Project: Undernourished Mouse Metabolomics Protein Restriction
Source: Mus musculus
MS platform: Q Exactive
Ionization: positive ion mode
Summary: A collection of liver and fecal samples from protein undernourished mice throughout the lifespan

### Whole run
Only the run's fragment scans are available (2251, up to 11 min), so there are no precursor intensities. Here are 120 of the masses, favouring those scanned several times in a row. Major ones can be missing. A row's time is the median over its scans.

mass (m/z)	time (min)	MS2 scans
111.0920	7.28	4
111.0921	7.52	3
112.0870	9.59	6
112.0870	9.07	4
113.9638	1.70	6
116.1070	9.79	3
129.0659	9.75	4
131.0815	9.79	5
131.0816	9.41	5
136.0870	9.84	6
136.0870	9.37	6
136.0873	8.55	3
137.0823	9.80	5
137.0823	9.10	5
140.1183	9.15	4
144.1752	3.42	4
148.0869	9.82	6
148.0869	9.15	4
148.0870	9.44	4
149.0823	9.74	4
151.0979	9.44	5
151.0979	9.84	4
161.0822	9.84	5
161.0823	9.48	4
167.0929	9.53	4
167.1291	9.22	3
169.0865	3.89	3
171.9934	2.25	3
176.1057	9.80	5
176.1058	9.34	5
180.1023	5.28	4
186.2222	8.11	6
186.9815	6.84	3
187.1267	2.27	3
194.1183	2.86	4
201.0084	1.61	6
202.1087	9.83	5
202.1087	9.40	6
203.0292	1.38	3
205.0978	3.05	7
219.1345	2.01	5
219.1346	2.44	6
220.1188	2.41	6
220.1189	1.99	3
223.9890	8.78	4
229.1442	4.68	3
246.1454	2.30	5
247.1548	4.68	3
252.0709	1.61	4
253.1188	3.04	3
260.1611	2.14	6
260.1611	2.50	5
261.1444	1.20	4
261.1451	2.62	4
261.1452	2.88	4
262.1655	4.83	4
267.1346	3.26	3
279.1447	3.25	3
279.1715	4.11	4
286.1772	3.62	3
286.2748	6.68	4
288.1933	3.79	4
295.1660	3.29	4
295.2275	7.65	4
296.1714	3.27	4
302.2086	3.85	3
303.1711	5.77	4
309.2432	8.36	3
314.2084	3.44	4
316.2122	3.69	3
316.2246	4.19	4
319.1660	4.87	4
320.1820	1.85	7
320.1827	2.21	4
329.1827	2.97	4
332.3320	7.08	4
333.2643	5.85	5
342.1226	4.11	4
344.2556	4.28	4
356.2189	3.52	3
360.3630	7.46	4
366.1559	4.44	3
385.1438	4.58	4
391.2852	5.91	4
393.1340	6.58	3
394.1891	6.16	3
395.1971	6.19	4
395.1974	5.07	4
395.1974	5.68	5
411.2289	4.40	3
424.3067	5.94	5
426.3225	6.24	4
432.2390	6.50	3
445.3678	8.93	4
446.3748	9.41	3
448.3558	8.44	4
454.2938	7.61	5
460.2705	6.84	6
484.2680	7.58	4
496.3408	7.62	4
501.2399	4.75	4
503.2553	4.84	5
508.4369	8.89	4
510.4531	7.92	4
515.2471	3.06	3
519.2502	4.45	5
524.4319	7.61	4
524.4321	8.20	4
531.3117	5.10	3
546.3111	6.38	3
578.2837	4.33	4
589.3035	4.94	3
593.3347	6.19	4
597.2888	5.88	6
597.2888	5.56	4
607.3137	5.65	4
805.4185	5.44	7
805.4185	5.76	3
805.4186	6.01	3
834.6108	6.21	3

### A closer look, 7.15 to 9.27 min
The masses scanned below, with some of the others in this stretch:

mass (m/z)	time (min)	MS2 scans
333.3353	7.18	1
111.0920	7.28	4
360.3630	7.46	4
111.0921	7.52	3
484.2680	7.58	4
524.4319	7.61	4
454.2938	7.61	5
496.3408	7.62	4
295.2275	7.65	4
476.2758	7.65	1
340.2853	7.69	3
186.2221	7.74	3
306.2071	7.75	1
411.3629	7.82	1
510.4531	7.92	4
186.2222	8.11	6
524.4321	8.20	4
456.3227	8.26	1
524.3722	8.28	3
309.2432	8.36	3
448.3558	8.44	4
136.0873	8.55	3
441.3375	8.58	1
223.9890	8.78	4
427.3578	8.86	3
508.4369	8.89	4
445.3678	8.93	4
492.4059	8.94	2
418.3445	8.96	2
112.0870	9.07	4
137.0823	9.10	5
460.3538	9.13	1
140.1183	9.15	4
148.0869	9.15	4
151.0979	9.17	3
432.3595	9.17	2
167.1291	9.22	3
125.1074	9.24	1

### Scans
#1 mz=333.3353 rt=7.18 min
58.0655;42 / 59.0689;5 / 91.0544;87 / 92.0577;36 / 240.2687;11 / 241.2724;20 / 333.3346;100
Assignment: Likely Benzyl-dimethyl-tetradecylammonium, CCCCCCCCCCCCCC[N+](C)(C)Cc1ccccc1 or a close isomer (C23H42N, [M]+). What was isolated is the M+1 isotope of that ion. Confidence 0.81.

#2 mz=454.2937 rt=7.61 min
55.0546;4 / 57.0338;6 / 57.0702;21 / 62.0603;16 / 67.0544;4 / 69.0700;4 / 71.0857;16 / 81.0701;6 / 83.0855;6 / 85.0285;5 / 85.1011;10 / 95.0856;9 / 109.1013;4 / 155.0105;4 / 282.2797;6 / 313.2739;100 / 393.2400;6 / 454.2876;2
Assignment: Level 3: LPE 16:0 | C21H44NO7P | [M+H]+. Branching and the place of the chain on the backbone are not determined.
Annotated peaks: 393.2400 C19H38O6P+ loss of C2H7NO | 313.2739 C19H37O3+ loss of C2H8NO4P | 282.2797 C18H36NO+ loss of C3H9O6P | 155.0105 C3H8O5P+ | 109.1013 C8H13+ | 95.0856 C7H11+ | 85.1011 C6H13+ | 85.0285 C4H5O2+ | 83.0855 C6H11+ | 81.0701 C6H9+ | 71.0857 C5H11+ | 69.0700 C5H9+ | 62.0603 C2H8NO+ | 57.0702 C4H9+ | 57.0338 C3H5O+ | 55.0546 C4H7+

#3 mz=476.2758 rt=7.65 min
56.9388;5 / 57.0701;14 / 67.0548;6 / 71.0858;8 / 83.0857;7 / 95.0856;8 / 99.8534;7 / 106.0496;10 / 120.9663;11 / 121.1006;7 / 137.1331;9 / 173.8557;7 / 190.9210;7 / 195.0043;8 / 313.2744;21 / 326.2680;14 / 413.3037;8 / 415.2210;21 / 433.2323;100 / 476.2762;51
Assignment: Comes out with scan 2, and together they fit one molecule, C21H44NO7P, as [M+H]+ there and [M+Na]+ here. [M+Na]+ of C21H44NO7P. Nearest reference: LPE 16:0; the fit is partial.
Annotated peaks: 476.2762 C21H44NNaO7P+ precursor | 433.2323 C19H39NaO7P+ loss of C2H5N | 415.2210 C19H37NaO6P+ loss of C2H7NO | 313.2744 C19H37O3+ loss of C2H7NNaO4P | 95.0856 C7H11+ | 83.0857 C6H11+ | 71.0858 C5H11+ | 67.0548 C5H7+ | 57.0701 C4H9+

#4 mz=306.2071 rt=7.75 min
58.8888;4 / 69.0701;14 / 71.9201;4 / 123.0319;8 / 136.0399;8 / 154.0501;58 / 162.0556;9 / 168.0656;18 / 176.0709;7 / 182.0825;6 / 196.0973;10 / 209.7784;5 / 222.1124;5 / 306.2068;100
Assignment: Likely formula C18H27NO3 ([M+H]+, ion C18H28NO3+). Confidence 0.96.
Possible structures for C18H27NO3 [M+H]+ (probability): 9% C=CC1(C)CC(C)CC(C)C1c1c(OC)ccn(OC)c1=O | 9% CCC1Oc2ccn(OC)c(=O)c2C2C(C)CC(C)CC12C (in silico) | 4% C=CC1(C)CC(C)CC(C)C1c1c(OC)n(OC)ccc1=O | 3% CCCC1Oc2ccn(O)c(=O)c2C2C(C)CC(C)CC12C (in silico) | 75% something else
Annotated peaks: 306.2068 C18H28NO3+ precursor | 222.1124 C12H16NO3+ loss of C6H12 | 196.0973 C10H14NO3+ loss of C8H14 | 176.0709 C10H10NO2+ loss of C8H18O | 168.0656 C8H10NO3+ loss of C10H18 | 162.0556 C9H8NO2+ loss of C9H20O | 154.0501 C7H8NO3+ loss of C11H20 | 136.0399 C7H6NO2+ loss of C11H22O | 123.0319 C6H5NO2+• | 69.0701 C5H9+

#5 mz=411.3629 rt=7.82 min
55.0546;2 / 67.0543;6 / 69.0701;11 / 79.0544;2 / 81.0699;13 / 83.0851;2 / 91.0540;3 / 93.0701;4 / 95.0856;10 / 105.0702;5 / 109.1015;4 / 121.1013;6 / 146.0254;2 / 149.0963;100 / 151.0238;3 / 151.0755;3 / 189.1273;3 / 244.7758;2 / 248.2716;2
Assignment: Ion formula C29H47O+; adduct and structure open. Confidence 0.92.
Annotated peaks: 149.0963 C10H13O+ | 121.1013 C9H13+ | 105.0702 C8H9+ | 95.0856 C7H11+ | 93.0701 C7H9+ | 81.0699 C6H9+ | 69.0701 C5H9+ | 67.0543 C5H7+

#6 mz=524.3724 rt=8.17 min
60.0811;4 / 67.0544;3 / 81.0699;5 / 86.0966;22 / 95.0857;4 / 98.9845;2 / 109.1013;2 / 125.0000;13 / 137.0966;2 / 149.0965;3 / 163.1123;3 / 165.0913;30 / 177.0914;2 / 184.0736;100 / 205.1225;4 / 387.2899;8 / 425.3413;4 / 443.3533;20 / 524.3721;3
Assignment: Ion formula C26H55NO7P+; adduct and structure open. Confidence 1.00.
Annotated peaks: 524.3721 C26H55NO7P+ precursor | 425.3413 C22H50O5P+ loss of C4H5NO2 | 387.2899 C25H39O3+ | 184.0736 C5H15NO4P+ | 165.0913 C10H13O2+ | 125.0000 C2H6O4P+ | 86.0966 C5H12N+ | 81.0699 C6H9+

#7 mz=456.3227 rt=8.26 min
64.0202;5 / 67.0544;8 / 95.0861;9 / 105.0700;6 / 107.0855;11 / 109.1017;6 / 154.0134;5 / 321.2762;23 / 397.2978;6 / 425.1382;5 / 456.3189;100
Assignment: Small ions: 154.0134 C6H4NO4+, 109.1017 C8H13+, 107.0855 C8H11+, 105.0700 C8H9+, 95.0861 C7H11+, 67.0544 C5H7+.

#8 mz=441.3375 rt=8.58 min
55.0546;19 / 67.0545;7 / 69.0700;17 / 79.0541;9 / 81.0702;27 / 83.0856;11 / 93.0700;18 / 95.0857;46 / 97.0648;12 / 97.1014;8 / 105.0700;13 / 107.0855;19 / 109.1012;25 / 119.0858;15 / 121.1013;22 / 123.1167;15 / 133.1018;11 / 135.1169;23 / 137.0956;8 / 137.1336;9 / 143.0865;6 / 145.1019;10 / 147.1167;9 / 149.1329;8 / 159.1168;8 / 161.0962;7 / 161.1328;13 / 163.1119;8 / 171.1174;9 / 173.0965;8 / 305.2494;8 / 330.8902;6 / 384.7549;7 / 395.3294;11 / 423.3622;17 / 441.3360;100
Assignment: Ion formula C29H45O3+; adduct and structure open. Confidence 1.00.
Annotated peaks: 441.3360 C29H45O3+ precursor | 173.0965 C12H13O+ | 171.1174 C13H15+ | 163.1119 C11H15O+ | 161.1328 C12H17+ | 161.0962 C11H13O+ | 159.1168 C12H15+ | 149.1329 C11H17+ | 147.1167 C11H15+ | 145.1019 C11H13+ | 143.0865 C11H11+ | 137.1336 C10H17+ | 137.0956 C9H13O+ | 135.1169 C10H15+ | 133.1018 C10H13+ | 123.1167 C9H15+ | 121.1013 C9H13+ | 119.0858 C9H11+ | 109.1012 C8H13+ | 107.0855 C8H11+ | 105.0700 C8H9+ | 97.1014 C7H13+ | 97.0648 C6H9O+ | 95.0857 C7H11+ | 93.0700 C7H9+ | 83.0856 C6H11+ | 81.0702 C6H9+ | 79.0541 C6H7+ | 69.0700 C5H9+ | 67.0545 C5H7+ | 55.0546 C4H7+

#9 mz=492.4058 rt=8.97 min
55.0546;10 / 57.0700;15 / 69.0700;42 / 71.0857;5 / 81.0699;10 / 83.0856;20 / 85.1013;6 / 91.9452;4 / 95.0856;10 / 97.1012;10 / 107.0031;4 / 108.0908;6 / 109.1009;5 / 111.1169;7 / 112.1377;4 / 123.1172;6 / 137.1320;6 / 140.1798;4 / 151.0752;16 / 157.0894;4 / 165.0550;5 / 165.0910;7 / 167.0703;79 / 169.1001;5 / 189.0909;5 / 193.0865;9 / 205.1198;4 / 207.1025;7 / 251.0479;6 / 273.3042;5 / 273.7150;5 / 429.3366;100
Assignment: Likely formula C30H50O4 ([M+NH4]+, ion C30H54NO4+). Confidence 0.75.
Annotated peaks: 429.3366 C28H45O3+ | 207.1025 C12H15O3+ | 193.0865 C11H13O3+ | 189.0909 C12H13O2+ | 167.0703 C9H11O3+ | 165.0910 C10H13O2+ | 165.0550 C9H9O3+ | 151.0752 C9H11O2+ | 137.1320 C10H17+ | 123.1172 C9H15+ | 111.1169 C8H15+ | 109.1009 C8H13+ | 97.1012 C7H13+ | 95.0856 C7H11+ | 85.1013 C6H13+ | 83.0856 C6H11+ | 81.0699 C6H9+ | 71.0857 C5H11+ | 69.0700 C5H9+ | 57.0700 C4H9+ | 55.0546 C4H7+

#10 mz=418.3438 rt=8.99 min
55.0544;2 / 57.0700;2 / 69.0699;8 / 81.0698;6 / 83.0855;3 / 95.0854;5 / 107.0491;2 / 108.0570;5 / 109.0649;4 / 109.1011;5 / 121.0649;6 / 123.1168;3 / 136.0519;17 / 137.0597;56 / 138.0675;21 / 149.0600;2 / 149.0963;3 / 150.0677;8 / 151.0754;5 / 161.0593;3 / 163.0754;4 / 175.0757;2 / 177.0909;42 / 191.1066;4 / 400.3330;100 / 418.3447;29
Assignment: Level 4: C25H43N3O2 | [M+H]+.
Annotated peaks: 418.3447 C25H44N3O2+ precursor | 400.3330 C25H42N3O+ loss of H2O | 191.1066 C12H15O2+ | 177.0909 C11H13O2+ | 151.0754 C9H11O2+ | 138.0675 C8H10O2+• | 137.0597 C8H9O2+ | 136.0519 C8H8O2+• | 121.0649 C8H9O+ | 109.1011 C8H13+ | 95.0854 C7H11+ | 81.0698 C6H9+ | 69.0699 C5H9+

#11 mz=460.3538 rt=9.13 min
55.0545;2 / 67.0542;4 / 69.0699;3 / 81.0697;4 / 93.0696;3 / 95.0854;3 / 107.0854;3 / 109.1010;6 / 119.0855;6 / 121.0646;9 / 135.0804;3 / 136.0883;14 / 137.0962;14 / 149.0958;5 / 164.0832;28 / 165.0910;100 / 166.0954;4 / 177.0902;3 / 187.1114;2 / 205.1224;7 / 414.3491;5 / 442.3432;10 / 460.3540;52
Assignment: Formula C27H45N3O3 ([M+H]+), rings plus double bonds: 7. No structure assigned.
Annotated peaks: 460.3540 C27H46N3O3+ precursor | 442.3432 C27H44N3O2+ loss of H2O | 414.3491 C26H44N3O+ loss of CH2O2 | 205.1224 C13H17O2+ | 165.0910 C10H13O2+ | 164.0832 C10H12O2+• | 149.0958 C10H13O+ | 137.0962 C9H13O+ | 136.0883 C9H12O+• | 121.0646 C8H9O+ | 119.0855 C9H11+ | 109.1010 C8H13+ | 81.0697 C6H9+

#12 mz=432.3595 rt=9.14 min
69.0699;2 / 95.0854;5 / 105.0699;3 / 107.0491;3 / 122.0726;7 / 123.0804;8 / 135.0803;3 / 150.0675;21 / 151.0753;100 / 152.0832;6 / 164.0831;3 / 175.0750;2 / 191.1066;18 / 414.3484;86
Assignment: Formula C26H45N3O2 ([M+H]+), rings plus double bonds: 6. No structure assigned.
Annotated peaks: 414.3484 C26H44N3O+ loss of H2O | 191.1066 C12H15O2+ | 151.0753 C9H11O2+ | 150.0675 C9H10O2+• | 123.0804 C8H11O+ | 95.0854 C7H11+

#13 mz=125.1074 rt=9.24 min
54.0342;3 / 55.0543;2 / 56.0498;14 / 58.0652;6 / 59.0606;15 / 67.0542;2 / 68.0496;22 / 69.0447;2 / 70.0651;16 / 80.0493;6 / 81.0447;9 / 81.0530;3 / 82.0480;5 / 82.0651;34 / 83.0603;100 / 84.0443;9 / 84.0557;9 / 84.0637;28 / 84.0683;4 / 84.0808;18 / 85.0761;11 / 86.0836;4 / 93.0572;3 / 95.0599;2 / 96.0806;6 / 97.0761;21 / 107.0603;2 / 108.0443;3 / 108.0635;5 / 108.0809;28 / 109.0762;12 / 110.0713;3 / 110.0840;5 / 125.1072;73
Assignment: Ion formula C7H13N2+; adduct and structure open. Confidence 0.98.
Annotated peaks: 125.1072 C7H13N2+ precursor | 109.0762 C6H9N2+ loss of CH4 | 108.0809 C7H10N+ loss of NH3 | 97.0761 C5H9N2+ loss of C2H4 | 96.0806 C6H10N+ loss of CH3N | 85.0761 C4H9N2+ loss of C3H4 | 84.0808 C5H10N+ loss of C2H3N | 83.0603 C4H7N2+ loss of C3H6 | 82.0651 C5H8N+ loss of C2H5N | 81.0447 C4H5N2+ loss of C3H8 | 80.0493 C5H6N+ loss of C2H7N | 70.0651 C4H8N+ loss of C3H5N | 68.0496 C4H6N+ loss of C3H7N | 59.0606 C2H7N2+ loss of C5H6 | 58.0652 C3H8N+ loss of C4H5N | 56.0498 C3H6N+ loss of C4H7N

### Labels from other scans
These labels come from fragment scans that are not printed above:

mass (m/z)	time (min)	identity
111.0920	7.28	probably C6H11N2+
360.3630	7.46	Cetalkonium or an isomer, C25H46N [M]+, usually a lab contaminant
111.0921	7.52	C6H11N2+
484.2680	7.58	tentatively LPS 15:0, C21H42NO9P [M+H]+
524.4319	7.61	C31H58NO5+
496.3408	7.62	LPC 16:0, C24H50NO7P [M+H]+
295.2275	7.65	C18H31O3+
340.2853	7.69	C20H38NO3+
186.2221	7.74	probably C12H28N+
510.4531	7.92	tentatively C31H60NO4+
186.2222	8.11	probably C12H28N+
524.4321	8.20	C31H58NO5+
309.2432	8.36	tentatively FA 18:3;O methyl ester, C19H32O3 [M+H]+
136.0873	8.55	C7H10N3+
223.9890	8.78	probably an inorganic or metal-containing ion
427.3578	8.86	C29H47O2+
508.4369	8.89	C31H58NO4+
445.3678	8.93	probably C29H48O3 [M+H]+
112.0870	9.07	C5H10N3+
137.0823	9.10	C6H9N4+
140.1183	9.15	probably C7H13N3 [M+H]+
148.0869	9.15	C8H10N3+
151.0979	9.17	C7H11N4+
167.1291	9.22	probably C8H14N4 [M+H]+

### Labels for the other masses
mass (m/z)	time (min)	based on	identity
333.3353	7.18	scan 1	perhaps an isotope peak of C23H42N+
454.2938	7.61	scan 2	LPE 16:0, C21H44NO7P [M+H]+
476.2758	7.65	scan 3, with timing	probably [M+Na]+ of the molecule that gives 454.2938 (LPE 16:0)
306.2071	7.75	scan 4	probably C18H27NO3 [M+H]+
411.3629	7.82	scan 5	C29H47O+
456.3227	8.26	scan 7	not assigned
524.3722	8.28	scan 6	C26H55NO7P+
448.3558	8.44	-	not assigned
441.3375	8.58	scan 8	C29H45O3+
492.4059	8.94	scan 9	probably C30H50O4 [M+NH4]+
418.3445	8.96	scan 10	probably C25H43N3O2 [M+H]+
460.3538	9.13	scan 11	probably C27H45N3O3 [M+H]+
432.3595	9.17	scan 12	probably C26H45N3O2 [M+H]+
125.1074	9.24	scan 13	C7H13N2+

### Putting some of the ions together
- At 7.61 min, 2 masses probably come from one molecule, LPE 16:0 (C21H44NO7P): 454.2938 [M+H]+ and 476.2758 [M+Na]+.